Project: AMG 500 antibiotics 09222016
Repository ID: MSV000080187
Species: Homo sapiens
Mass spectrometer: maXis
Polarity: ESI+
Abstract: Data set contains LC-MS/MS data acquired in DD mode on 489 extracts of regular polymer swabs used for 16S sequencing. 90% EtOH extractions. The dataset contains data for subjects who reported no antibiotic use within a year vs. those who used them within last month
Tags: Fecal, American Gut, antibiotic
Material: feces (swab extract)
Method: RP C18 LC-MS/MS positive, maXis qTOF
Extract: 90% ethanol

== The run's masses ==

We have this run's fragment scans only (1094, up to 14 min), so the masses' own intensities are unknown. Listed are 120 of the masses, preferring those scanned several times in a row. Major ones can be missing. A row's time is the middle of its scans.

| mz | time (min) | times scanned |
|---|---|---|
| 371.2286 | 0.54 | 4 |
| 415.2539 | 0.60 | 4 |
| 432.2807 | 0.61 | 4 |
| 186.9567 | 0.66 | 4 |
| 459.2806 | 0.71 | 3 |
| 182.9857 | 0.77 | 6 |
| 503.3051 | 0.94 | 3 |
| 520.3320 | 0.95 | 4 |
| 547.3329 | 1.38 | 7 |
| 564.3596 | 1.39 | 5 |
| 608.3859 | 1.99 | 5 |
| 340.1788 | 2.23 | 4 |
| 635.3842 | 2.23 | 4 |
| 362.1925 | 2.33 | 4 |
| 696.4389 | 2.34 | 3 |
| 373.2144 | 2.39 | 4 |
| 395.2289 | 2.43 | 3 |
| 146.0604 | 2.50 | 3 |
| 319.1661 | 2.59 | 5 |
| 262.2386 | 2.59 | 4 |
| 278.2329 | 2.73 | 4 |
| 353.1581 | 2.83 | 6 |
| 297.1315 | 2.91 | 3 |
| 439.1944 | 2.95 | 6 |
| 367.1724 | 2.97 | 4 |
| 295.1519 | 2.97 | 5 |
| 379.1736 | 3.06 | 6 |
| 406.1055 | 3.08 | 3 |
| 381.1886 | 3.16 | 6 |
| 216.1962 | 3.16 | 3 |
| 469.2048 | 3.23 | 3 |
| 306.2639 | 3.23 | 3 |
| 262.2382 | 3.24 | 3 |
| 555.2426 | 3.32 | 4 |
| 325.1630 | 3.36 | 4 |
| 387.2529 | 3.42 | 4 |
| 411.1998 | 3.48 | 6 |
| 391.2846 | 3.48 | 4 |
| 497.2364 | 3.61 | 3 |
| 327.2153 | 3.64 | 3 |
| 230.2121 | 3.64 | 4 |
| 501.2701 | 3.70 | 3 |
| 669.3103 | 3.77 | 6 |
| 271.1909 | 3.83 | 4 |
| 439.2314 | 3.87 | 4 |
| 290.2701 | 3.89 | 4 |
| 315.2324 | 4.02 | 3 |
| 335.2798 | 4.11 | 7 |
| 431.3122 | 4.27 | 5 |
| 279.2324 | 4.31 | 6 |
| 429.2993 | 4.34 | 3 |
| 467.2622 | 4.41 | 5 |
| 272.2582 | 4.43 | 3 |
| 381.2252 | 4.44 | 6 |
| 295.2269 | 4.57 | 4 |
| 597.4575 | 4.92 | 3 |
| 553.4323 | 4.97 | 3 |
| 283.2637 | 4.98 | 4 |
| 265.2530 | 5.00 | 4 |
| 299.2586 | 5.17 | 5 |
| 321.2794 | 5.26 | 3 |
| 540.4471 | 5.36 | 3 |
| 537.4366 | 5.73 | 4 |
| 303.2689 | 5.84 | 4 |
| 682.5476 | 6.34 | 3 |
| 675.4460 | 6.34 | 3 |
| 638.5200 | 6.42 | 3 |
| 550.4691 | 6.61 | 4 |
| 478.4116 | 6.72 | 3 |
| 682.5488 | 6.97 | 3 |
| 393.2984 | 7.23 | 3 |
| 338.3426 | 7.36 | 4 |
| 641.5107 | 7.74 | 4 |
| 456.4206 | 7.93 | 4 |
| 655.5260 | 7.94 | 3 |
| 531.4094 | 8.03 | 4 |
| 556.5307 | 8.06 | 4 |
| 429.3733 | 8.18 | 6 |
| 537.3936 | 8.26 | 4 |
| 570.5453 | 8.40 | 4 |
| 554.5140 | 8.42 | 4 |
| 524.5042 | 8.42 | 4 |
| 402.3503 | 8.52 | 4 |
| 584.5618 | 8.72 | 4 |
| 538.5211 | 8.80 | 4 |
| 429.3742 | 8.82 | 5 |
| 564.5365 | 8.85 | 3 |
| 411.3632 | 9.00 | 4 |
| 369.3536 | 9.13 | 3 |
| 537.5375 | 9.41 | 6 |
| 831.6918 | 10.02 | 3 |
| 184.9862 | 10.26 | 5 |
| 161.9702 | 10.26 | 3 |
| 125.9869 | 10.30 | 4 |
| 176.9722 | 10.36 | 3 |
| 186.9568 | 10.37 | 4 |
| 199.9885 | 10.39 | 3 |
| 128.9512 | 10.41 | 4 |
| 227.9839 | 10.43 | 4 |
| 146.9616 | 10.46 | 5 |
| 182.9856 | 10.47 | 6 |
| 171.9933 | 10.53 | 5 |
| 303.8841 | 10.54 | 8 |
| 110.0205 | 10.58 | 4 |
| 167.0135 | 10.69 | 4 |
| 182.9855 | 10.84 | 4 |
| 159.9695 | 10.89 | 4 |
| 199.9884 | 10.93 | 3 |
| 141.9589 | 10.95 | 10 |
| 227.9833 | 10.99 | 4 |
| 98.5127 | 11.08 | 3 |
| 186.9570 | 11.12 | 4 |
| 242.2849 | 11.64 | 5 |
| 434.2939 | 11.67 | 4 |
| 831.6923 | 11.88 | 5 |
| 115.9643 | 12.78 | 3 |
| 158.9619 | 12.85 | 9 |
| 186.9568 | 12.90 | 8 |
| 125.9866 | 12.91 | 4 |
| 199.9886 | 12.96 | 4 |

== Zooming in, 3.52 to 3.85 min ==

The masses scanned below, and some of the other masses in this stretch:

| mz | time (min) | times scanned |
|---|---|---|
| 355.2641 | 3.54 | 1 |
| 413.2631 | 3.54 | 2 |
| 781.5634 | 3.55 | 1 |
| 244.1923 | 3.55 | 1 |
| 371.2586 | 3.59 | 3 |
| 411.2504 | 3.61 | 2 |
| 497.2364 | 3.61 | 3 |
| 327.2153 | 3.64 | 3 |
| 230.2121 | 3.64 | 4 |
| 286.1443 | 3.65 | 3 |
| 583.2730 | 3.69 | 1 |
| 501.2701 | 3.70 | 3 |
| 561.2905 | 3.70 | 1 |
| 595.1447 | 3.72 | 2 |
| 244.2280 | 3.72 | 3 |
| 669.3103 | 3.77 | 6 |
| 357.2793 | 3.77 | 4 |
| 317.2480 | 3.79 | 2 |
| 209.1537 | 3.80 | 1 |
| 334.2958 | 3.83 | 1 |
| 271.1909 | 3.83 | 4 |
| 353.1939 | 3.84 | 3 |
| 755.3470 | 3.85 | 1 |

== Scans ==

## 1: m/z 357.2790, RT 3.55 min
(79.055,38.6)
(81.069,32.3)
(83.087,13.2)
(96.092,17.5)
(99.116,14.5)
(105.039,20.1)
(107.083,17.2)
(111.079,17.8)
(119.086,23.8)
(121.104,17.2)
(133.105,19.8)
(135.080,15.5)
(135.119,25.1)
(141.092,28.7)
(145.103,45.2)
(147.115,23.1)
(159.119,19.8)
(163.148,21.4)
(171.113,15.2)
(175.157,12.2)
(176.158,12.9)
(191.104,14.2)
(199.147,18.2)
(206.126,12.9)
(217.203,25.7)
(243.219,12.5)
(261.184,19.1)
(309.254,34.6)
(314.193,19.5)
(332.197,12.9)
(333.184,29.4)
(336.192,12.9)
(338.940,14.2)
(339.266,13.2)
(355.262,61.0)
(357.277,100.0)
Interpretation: Ranked ion formulas (unconfirmed): C24H37O2+, score 0.86. If C24H37O2+: fragment formulas: 199.147 C15H19+, 163.148 C12H19+, 145.103 C11H13+, 141.092 C8H13O2+, 135.080 C9H11O+, 119.086 C9H11+, 99.116 C7H15+, 83.087 C6H11+, 79.055 C6H7+.

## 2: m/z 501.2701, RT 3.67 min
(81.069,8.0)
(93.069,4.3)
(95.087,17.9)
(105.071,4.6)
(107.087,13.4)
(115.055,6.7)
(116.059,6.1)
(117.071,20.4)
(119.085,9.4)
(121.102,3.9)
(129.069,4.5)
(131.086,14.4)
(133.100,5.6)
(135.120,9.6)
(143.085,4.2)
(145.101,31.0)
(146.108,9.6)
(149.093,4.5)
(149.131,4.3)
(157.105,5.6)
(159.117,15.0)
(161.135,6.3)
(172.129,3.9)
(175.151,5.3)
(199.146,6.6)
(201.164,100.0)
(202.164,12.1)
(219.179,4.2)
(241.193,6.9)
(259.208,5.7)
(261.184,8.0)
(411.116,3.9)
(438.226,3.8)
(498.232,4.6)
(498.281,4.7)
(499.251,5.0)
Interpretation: Ion C25H41O10+, likely [M+H]+ of C25H40O10; structure open.
Peak assignments:
  105.071: C8H9+
  107.087: C8H11+
  115.055: C9H7+
  117.071: C9H9+
  119.085: C9H11+
  131.086: C10H11+
  145.101: C11H13+
  159.117: C12H15+
  201.164: C15H21+
  259.208: C18H27O+
  261.184: C17H25O2+

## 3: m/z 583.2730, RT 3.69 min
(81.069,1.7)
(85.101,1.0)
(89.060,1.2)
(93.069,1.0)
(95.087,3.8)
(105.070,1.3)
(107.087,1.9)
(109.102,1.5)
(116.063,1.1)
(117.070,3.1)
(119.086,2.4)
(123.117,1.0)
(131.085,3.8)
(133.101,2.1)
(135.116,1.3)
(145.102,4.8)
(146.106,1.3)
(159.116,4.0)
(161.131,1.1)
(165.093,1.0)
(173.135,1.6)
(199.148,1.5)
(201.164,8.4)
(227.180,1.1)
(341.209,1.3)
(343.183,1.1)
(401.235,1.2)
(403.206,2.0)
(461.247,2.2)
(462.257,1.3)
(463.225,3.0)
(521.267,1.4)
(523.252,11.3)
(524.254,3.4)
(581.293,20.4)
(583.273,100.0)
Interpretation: Ion formula probably C27H44NaO12+. This scan alone may not settle the call.
Peak assignments:
  81.069: C6H9+
  85.101: C6H13+
  89.060: C4H9O2+
  93.069: C7H9+
  105.070: C8H9+
  107.087: C8H11+
  109.102: C8H13+
  117.070: C9H9+
  119.086: C9H11+
  123.117: C9H15+
  133.101: C10H13+
  145.102: C11H13+
  159.116: C12H15+
  199.148: C15H19+
  201.164: C15H21+
  227.180: C17H23+
  341.209: C20H30NaO3+
  401.235: C24H33O5+
  523.252: C25H40NaO10+ loss of C2H4O2
  583.273: C27H44NaO12+ precursor

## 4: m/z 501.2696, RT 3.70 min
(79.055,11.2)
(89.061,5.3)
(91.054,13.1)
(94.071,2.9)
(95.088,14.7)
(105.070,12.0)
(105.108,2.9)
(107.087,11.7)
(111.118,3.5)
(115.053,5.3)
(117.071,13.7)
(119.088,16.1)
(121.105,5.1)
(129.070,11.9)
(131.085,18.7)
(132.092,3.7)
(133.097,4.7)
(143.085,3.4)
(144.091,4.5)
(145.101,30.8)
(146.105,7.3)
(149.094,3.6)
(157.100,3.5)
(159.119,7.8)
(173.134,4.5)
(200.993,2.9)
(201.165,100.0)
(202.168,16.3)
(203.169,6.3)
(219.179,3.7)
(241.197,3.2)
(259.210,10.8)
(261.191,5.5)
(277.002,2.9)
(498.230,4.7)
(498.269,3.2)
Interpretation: Ion C25H41O10+, likely [M+H]+ of C25H40O10; structure open.
Peak assignments:
  79.055: C6H7+
  91.054: C7H7+
  105.070: C8H9+
  117.071: C9H9+
  129.070: C10H9+
  131.085: C10H11+
  145.101: C11H13+
  201.165: C15H21+

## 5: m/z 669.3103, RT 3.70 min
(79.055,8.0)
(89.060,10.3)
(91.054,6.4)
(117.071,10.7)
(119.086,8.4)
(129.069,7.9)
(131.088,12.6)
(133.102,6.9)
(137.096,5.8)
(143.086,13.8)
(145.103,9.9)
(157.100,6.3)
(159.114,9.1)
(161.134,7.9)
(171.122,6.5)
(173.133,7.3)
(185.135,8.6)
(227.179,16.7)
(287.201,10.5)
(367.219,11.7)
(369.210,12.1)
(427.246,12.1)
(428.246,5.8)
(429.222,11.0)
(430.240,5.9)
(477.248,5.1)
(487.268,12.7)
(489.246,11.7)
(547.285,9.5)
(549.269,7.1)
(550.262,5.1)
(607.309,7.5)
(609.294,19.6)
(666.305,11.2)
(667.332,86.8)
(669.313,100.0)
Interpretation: Ion formula probably C31H50NaO14+. This scan alone may not settle the call.

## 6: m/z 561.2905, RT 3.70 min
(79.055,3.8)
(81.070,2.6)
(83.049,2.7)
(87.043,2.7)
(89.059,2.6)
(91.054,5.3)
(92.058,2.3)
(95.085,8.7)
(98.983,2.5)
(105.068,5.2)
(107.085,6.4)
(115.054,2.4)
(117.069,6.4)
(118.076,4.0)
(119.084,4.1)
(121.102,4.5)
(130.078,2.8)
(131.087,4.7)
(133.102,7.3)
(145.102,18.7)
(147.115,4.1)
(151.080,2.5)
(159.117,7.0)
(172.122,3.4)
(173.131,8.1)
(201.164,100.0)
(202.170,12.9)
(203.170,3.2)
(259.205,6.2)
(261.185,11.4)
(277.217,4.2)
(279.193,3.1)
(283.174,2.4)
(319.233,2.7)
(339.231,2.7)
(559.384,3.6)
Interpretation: Ion formula probably C27H45O12+. This ion alone may not settle the call.
Peak assignments:
  91.054: C7H7+
  95.085: C7H11+
  107.085: C8H11+
  121.102: C9H13+
  133.102: C10H13+
  145.102: C11H13+
  159.117: C12H15+
  201.164: C15H21+
  259.205: C18H27O+
  261.185: C17H25O2+
  277.217: C18H29O2+

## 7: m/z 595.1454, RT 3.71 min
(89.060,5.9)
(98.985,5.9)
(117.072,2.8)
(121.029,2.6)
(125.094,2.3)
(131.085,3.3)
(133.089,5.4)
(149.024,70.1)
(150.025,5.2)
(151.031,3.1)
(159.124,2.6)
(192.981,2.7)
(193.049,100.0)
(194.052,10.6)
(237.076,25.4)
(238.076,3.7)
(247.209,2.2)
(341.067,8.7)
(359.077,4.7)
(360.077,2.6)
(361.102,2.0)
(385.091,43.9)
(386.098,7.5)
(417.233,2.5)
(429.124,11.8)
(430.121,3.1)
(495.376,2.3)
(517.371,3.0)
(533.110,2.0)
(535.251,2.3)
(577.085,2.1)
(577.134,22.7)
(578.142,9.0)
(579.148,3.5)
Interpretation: Tentatively O=C(O)c1ccc(C(=O)OCCOC(=O)c2ccc(C(=O)OCCOC(=O)c3ccc(C(=O)OCCO)cc3)cc2)cc1 (C30H26O13, [M+H]+).
Candidates for C30H26O13 [M+H]+, with the chance of each:
  59% O=C(O)c1ccc(C(=O)OCCOC(=O)c2ccc(C(=O)OCCOC(=O)c3ccc(C(=O)OCCO)cc3)cc2)cc1
  41% not listed
Peak assignments:
  89.060: C4H9O2+
  149.024: C8H5O3+
  193.049: C10H9O4+
  237.076: C12H13O5+
  341.067: C18H13O7+
  359.077: C18H15O8+
  385.091: C20H17O8+
  577.134: C30H25O12+ loss of H2O

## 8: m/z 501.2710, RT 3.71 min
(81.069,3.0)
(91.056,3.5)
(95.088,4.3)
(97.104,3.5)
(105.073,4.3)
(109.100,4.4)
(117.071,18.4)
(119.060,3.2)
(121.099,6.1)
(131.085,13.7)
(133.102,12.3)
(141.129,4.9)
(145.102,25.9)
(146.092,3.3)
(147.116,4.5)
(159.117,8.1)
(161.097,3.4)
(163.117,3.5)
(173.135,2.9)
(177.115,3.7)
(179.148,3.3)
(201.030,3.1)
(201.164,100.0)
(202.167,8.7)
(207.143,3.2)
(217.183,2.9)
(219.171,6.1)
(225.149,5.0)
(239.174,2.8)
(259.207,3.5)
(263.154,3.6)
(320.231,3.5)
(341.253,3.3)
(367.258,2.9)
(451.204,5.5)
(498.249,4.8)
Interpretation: Ion C25H41O10+, likely [M+H]+ of C25H40O10; structure open.
Peak assignments:
  117.071: C9H9+
  133.102: C10H13+
  145.102: C11H13+
  147.116: C11H15+
  159.117: C12H15+
  201.164: C15H21+
  225.149: C13H21O3+

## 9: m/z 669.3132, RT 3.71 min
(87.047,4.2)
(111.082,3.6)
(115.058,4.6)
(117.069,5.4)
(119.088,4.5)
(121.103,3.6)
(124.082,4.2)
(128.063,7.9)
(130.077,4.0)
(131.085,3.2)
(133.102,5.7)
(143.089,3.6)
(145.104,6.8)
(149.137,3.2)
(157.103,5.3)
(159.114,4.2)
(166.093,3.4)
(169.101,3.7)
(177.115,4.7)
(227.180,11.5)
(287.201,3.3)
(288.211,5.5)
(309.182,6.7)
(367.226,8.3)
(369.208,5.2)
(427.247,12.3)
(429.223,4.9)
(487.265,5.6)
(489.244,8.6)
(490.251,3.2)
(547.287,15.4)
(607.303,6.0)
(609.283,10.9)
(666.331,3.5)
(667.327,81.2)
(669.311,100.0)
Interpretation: Ion formula probably C31H50NaO14+. This scan alone may not settle the call.

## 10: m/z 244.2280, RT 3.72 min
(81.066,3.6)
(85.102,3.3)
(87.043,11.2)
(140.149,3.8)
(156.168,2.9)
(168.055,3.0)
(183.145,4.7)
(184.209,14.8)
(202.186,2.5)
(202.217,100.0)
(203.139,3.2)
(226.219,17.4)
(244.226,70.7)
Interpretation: Ion formula probably C14H30NO2+. This scan alone may not settle the call.
Peak assignments:
  202.217: C12H28NO+ loss of C2H2O
  244.226: C14H30NO2+ precursor

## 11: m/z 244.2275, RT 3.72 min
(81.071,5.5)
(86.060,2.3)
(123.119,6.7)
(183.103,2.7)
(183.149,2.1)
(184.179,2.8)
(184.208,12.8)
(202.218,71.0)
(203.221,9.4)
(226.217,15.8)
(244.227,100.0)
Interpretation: Ion C14H30NO2+, likely [M+H]+ of C14H29NO2; structure open. Class: Carboxylic acids and derivatives.
Candidates for C14H29NO2 [M+H]+, with the chance of each:
  21% CCCCCCCCCCN(CCO)C(C)=O (in silico)
  79% not listed
Peak assignments:
  81.071: C6H9+
  202.218: C12H28NO+ loss of C2H2O
  226.217: C14H28NO+ loss of H2O
  244.227: C14H30NO2+ precursor

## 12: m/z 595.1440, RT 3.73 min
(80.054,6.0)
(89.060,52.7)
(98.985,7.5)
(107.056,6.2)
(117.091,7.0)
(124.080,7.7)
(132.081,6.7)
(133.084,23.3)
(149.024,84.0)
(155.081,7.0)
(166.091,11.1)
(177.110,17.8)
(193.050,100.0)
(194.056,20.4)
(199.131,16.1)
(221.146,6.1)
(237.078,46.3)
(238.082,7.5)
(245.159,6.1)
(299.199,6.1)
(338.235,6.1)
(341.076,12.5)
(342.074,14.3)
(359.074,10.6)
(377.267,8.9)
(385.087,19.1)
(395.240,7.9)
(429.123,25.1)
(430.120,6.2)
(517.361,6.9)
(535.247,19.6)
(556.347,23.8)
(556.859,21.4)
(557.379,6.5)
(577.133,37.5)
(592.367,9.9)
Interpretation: Ion C30H27O13+, likely [M+H]+ of C30H26O13; structure open.
Candidates for C30H26O13 [M+H]+, with the chance of each:
  43% O=C(O)c1ccc(C(=O)OCCOC(=O)c2ccc(C(=O)OCCOC(=O)c3ccc(C(=O)OCCO)cc3)cc2)cc1
  6% O=C(O)c1ccc(C(=O)OCCOCCOCCOC(=O)c2ccc(C(=O)OC(=O)c3cccc(C(=O)O)c3)cc2)cc1
  51% not listed
Peak assignments:
  89.060: C4H9O2+
  117.091: C6H13O2+
  149.024: C8H5O3+
  193.050: C10H9O4+
  237.078: C12H13O5+
  342.074: C18H14O7+•
  577.133: C30H25O12+ loss of H2O

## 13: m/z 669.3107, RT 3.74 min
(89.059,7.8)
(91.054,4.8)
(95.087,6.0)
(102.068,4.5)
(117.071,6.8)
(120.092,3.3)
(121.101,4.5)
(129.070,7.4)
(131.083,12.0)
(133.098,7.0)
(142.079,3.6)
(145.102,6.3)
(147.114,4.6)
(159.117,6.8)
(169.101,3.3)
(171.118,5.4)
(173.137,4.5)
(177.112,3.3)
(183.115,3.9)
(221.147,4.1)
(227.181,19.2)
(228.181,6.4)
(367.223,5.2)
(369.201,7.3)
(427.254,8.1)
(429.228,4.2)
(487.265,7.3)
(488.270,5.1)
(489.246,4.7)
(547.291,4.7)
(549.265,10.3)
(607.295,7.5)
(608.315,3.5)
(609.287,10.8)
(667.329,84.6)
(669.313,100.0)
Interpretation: Ion formula probably C31H50NaO14+. This scan alone may not settle the call.

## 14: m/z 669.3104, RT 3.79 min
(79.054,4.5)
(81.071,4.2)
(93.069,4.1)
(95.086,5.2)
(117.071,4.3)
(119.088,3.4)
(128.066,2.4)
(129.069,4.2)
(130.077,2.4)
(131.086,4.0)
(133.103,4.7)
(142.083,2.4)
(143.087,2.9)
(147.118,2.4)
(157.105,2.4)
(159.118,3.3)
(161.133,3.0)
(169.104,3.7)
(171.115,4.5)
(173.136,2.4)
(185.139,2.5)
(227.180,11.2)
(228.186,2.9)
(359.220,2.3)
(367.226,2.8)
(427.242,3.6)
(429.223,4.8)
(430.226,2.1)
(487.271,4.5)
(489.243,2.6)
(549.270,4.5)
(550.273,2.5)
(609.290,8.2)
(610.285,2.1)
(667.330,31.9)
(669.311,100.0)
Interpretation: Ion formula probably C31H50NaO14+. This scan alone may not settle the call.

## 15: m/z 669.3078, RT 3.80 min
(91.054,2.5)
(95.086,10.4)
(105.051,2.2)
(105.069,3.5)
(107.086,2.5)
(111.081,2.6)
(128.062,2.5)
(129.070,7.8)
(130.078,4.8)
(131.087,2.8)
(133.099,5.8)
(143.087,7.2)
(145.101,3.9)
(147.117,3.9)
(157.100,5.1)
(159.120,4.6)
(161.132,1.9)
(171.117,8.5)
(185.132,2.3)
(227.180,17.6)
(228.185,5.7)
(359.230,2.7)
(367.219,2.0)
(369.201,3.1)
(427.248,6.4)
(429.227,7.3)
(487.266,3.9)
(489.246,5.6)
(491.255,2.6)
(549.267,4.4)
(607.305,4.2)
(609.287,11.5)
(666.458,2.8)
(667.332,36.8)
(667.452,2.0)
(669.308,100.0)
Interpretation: Ion formula probably C31H50NaO14+. This scan alone may not settle the call.
Peak assignments:
  91.054: C7H7+
  95.086: C7H11+
  107.086: C8H11+
  111.081: C7H11O+
  129.070: C10H9+
  130.078: C10H10+•
  131.087: C10H11+
  145.101: C11H13+
  147.117: C11H15+
  161.132: C12H17+
  171.117: C13H15+
  227.180: C17H23+
  427.248: C24H36NaO5+
  429.227: C23H34NaO6+
  487.266: C26H40NaO7+ loss of C5H10O7
  489.246: C25H38NaO8+ loss of C6H12O6
  609.287: C29H46NaO12+ loss of C2H4O2
  669.308: C31H50NaO14+ precursor

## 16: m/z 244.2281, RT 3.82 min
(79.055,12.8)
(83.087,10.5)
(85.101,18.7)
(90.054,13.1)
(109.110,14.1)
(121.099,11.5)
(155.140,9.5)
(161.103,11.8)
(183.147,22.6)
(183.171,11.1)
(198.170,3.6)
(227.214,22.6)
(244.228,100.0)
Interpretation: Composition C14H30NO2+; not identified further. This scan alone may not settle the call.

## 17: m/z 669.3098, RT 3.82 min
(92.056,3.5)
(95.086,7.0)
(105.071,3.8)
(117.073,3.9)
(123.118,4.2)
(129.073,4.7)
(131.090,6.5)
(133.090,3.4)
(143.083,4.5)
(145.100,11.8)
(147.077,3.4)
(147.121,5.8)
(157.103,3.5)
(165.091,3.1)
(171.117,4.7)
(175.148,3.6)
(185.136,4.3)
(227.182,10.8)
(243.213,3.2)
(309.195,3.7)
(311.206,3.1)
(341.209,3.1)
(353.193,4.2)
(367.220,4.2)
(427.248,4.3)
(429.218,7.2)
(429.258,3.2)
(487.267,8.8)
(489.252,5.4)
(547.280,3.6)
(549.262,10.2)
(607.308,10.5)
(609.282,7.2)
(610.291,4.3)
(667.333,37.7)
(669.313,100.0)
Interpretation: Ion formula probably C31H50NaO14+. This scan alone may not settle the call.

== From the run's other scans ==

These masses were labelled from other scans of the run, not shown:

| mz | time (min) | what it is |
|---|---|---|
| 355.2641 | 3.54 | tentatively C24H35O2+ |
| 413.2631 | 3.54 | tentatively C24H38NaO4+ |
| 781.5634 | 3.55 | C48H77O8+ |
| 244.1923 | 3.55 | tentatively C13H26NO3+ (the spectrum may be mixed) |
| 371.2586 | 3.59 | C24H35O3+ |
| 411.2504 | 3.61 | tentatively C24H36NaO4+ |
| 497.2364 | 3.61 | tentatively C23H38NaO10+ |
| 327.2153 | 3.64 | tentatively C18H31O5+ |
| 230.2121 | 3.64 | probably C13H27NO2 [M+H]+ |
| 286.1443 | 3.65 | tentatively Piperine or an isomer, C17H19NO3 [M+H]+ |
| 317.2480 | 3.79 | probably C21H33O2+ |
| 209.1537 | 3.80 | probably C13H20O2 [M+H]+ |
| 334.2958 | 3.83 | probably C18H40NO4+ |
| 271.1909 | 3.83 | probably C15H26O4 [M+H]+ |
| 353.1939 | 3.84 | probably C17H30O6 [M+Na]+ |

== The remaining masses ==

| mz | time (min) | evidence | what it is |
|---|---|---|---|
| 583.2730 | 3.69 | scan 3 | tentatively C27H44NaO12+ |
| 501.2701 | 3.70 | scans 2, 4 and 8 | probably C25H40O10 [M+H]+ |
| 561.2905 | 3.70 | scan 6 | tentatively C27H45O12+ |
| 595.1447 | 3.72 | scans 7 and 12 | tentatively O=C(O)c1ccc(C(=O)OCCOC(=O)c2ccc(C(=O)OCCOC(=O)c3ccc(C(=O)OCCO)cc3)cc2)cc1, C30H26O13 [M+H]+, usually a lab contaminant |
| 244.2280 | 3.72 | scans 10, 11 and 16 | probably C14H29NO2 [M+H]+ |
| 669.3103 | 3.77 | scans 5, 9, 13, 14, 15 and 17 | tentatively C31H50NaO14+ |
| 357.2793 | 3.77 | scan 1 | unassigned |
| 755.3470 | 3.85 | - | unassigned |